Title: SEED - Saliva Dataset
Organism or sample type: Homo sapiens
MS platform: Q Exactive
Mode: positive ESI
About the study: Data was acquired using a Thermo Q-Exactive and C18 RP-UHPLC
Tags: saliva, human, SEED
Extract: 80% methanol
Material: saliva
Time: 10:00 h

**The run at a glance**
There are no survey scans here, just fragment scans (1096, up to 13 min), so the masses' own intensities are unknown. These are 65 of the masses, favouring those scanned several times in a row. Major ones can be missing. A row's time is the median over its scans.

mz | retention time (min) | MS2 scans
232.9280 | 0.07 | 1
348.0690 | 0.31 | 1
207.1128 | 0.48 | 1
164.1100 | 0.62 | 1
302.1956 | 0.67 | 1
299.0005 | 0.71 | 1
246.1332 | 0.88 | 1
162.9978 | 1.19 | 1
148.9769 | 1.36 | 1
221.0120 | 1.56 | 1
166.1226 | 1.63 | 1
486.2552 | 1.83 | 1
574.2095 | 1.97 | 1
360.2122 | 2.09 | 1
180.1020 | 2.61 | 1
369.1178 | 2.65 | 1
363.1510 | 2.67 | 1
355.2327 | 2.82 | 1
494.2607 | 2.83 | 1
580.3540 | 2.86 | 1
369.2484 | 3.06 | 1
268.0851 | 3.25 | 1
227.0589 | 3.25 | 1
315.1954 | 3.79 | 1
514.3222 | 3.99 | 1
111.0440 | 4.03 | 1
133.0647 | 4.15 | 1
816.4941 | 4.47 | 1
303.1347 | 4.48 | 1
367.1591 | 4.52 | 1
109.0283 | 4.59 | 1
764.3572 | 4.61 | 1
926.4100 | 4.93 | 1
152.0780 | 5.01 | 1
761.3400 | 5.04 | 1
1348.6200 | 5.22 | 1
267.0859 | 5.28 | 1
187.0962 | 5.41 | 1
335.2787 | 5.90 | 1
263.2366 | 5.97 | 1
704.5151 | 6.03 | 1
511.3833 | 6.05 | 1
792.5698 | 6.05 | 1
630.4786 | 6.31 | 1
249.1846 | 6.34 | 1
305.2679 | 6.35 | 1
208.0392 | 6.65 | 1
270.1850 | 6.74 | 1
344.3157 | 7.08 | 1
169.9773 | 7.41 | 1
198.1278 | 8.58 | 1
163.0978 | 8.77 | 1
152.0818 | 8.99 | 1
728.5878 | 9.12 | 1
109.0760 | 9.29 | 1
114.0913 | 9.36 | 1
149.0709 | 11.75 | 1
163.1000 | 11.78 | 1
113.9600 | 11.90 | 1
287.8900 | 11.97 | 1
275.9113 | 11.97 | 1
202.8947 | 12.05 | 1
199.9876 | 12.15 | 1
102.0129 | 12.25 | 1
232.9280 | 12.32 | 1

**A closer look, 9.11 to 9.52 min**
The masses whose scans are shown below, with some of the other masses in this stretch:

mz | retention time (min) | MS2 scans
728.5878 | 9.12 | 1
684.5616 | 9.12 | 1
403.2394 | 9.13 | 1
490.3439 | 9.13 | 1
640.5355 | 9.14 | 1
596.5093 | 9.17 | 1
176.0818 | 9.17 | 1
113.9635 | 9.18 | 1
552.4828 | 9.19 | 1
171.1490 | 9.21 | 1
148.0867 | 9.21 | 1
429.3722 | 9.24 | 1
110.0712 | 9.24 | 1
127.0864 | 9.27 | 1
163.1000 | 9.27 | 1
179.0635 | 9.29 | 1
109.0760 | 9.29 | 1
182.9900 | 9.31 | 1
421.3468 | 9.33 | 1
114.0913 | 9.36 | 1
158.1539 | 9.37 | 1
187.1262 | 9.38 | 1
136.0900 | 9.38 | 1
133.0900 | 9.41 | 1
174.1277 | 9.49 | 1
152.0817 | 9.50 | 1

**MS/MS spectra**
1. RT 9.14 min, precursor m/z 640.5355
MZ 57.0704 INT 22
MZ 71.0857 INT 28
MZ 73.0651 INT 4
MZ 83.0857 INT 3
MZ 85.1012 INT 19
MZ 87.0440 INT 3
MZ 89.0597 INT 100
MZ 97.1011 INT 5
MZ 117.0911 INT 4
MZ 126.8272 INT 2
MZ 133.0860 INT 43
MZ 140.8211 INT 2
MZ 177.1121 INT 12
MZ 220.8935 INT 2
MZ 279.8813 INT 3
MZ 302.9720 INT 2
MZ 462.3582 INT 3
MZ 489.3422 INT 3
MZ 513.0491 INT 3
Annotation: Tentatively CCCCCCCCCCCCCCCCCCOCCOCCOCCOCCOCCOCCOCCOCCO or a related isomer (C34H70O9, [M+NH4]+). (p = 0.62). Class: Organooxygen compounds.
Fragment ions:
  97.1011 C7H13+
  85.1012 C6H13+
  73.0651 C4H9O+
  71.0857 C5H11+
  57.0704 C4H9+

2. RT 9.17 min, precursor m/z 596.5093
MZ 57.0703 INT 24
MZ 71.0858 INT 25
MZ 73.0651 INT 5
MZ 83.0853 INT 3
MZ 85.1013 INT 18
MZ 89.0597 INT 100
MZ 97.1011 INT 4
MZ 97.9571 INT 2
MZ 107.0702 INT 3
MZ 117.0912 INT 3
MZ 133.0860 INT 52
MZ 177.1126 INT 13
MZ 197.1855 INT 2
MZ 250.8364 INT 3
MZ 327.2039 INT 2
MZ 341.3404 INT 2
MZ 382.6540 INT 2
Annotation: Tentatively CCCCCCCCCCCCCCCCCCOCCOCCOCCOCCOCCOCCOCCO or a related isomer (C32H66O8, [M+NH4]+). (p = 0.50). Class: Organooxygen compounds.
Fragment ions:
  97.1011 C7H13+
  85.1013 C6H13+
  73.0651 C4H9O+
  71.0858 C5H11+
  57.0703 C4H9+

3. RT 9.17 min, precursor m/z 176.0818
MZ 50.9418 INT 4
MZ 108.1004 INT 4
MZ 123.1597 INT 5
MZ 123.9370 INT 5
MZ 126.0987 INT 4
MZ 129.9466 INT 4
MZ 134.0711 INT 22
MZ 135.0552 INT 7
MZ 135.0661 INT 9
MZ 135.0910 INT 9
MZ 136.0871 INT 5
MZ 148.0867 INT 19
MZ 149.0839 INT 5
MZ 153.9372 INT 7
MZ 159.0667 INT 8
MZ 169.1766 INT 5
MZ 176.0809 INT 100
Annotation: Composition C9H10N3O+; not identified further. This scan alone may not settle the call.

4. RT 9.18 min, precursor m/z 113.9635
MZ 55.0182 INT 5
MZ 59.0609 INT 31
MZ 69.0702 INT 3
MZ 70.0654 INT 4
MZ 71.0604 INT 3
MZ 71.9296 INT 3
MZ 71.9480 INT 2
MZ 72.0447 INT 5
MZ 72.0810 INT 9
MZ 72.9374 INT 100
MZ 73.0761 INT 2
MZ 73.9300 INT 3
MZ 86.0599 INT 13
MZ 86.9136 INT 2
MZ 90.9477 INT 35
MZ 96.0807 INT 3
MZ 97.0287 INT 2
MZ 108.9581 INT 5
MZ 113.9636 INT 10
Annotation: Reads as iron adduct ion (FeC2H4NO+). (p = 0.97)

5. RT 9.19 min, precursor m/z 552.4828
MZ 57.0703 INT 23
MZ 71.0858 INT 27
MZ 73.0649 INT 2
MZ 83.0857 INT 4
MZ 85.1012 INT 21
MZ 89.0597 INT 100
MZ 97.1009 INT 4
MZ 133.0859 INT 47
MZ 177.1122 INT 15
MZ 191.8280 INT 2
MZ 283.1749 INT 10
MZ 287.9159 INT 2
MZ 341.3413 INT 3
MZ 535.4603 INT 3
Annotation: Tentatively CCCCCCCCCCCCCCCCCCOCCOCCOCCOCCOCCOCCO or a related isomer (C30H62O7, [M+NH4]+). (p = 0.67). Class: Organooxygen compounds.
Fragment ions:
  283.1749 C12H27O7+
  85.1012 C6H13+
  71.0858 C5H11+
  57.0703 C4H9+

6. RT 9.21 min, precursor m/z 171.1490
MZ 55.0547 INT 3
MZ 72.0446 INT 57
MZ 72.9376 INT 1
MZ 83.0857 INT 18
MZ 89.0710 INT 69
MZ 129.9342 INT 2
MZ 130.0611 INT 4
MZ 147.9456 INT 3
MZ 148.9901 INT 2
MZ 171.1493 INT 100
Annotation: Likely formula C9H18N2O ([M+H]+, ion C9H19N2O+). (p = 0.90).
Fragment ions:
  171.1493 C9H19N2O+ (precursor)
  89.0710 C3H9N2O+ loss of C6H10
  83.0857 C6H11+ loss of C3H8N2O
  72.0446 C3H6NO+ loss of C6H13N
  55.0547 C4H7+ loss of C5H12N2O
Candidates for C9H18N2O [M+H]+, with the chance of each:
  3-Cyclohexyl-1,1-dimethylurea, CN(C)C(=O)NC1CCCCC1, p=0.23
  something else, p=0.77

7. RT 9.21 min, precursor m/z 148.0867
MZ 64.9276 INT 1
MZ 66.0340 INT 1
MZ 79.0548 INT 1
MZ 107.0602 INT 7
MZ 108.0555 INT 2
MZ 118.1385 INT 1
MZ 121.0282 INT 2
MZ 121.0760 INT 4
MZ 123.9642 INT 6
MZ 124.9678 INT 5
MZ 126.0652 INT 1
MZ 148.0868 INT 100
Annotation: Composition C8H10N3+; not identified further.

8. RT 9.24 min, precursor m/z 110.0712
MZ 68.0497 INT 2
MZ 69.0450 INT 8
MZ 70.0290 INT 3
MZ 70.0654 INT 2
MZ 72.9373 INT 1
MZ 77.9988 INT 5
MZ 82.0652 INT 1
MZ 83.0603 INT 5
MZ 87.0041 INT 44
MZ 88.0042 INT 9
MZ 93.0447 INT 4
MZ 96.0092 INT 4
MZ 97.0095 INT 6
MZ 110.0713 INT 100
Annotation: Tentative composition C5H8N3+. This scan alone may not settle the call.

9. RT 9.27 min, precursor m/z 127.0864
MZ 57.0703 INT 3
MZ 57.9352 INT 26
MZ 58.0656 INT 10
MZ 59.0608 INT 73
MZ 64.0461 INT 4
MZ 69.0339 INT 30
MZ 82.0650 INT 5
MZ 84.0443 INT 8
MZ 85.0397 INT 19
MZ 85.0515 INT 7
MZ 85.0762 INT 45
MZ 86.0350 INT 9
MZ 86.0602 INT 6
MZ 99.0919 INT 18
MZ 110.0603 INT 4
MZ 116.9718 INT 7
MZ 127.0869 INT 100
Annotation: Likely formula C6H10N2O ([M+H]+, ion C6H11N2O+). (p = 0.90).
Fragment ions:
  127.0869 C6H11N2O+ (precursor)
  110.0603 C6H8NO+ loss of NH3
  99.0919 C5H11N2+ loss of CO
  86.0602 C4H8NO+ loss of C2H3N
  85.0762 C4H9N2+ loss of C2H2O
  85.0397 C3H5N2O+ loss of C3H6
  84.0443 C4H6NO+ loss of C2H5N
  82.0650 C5H8N+ loss of CH3NO
  69.0339 C4H5O+ loss of C2H6N2
  59.0608 C2H7N2+ loss of C4H4O
  58.0656 C3H8N+ loss of C3H3NO
  57.0703 C4H9+ loss of C2H2N2O
Candidates for C6H10N2O [M+H]+, with the chance of each:
  2,4-dimethyl-4,5-dihydro-1H-pyrimidin-6-one, CC1=NC(C)CC(=O)N1, p=0.45
  2-methyl-1,4,5,6-tetrahydro-1,3-diazepin-7-one, CC1=NCCCC(=O)N1, p=0.06
  something else, p=0.49

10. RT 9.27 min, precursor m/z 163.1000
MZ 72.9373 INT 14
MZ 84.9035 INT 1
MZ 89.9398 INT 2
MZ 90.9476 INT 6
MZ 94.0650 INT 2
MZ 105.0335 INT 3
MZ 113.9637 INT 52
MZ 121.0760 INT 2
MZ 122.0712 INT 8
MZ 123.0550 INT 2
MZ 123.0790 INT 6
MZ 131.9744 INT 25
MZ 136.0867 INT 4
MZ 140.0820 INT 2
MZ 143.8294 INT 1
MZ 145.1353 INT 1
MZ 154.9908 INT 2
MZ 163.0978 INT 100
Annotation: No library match. No formula scored well.

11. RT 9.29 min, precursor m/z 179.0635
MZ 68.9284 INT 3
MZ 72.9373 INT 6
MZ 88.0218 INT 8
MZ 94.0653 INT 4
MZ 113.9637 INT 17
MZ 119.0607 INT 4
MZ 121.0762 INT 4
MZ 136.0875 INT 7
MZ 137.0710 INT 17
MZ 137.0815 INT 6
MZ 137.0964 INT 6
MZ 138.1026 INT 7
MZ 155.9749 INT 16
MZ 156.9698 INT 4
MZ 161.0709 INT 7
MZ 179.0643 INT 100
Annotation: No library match. No formula scored well. By mass alone: 121.0762 C7H9N2+, 119.0607 C7H7N2+, 94.0653 C6H8N+.

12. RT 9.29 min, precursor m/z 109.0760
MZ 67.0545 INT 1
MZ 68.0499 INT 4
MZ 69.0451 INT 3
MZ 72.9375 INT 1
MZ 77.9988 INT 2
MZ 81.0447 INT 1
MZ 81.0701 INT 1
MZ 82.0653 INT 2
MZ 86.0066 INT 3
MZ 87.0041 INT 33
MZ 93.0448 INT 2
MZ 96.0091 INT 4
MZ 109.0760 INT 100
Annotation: Likely formula C6H8N2 ([M+H]+, ion C6H9N2+).

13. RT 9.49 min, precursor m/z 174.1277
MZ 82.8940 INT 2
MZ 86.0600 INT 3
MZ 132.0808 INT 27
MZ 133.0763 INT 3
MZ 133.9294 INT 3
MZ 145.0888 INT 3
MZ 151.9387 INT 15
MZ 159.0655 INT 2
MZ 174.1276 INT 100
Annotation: Composition C12H16N+; not identified further. (p = 0.91).
Fragment ions:
  174.1276 C12H16N+ (precursor)
  145.0888 C10H11N+•
  132.0808 C9H10N+ loss of C3H6

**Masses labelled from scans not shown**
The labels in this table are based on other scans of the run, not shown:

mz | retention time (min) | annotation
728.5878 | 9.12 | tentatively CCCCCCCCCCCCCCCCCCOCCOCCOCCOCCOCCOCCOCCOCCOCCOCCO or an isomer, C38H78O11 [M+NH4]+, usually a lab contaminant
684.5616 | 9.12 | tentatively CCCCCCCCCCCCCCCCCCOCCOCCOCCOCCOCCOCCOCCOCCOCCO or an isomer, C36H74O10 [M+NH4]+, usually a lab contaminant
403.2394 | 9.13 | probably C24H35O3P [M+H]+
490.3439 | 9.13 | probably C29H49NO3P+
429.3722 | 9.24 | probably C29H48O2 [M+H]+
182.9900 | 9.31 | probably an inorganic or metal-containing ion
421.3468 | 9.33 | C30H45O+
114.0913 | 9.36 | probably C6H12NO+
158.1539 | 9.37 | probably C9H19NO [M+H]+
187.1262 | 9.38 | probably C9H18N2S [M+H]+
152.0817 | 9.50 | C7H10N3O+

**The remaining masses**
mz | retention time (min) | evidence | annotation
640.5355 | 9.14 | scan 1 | tentatively CCCCCCCCCCCCCCCCCCOCCOCCOCCOCCOCCOCCOCCOCCO or an isomer, C34H70O9 [M+NH4]+, usually a lab contaminant
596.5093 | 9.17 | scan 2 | tentatively CCCCCCCCCCCCCCCCCCOCCOCCOCCOCCOCCOCCOCCO or an isomer, C32H66O8 [M+NH4]+, usually a lab contaminant
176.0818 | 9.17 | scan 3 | probably C9H10N3O+
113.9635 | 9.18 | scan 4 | probably an iron adduct ion
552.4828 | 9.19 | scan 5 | tentatively CCCCCCCCCCCCCCCCCCOCCOCCOCCOCCOCCOCCO or an isomer, C30H62O7 [M+NH4]+, usually a lab contaminant
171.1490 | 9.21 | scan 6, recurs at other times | probably C9H18N2O [M+H]+ (perhaps background, or a peak's tail)
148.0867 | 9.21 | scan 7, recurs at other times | probably C8H10N3+ (perhaps background, or a peak's tail)
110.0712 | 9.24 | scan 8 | tentatively C5H8N3+
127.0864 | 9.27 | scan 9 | probably C6H10N2O [M+H]+
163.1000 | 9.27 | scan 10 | unlabelled
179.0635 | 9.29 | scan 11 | unlabelled
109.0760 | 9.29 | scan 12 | probably C6H8N2 [M+H]+
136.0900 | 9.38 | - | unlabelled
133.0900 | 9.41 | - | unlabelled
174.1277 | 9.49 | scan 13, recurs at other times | C12H16N+ (perhaps background, or a peak's tail)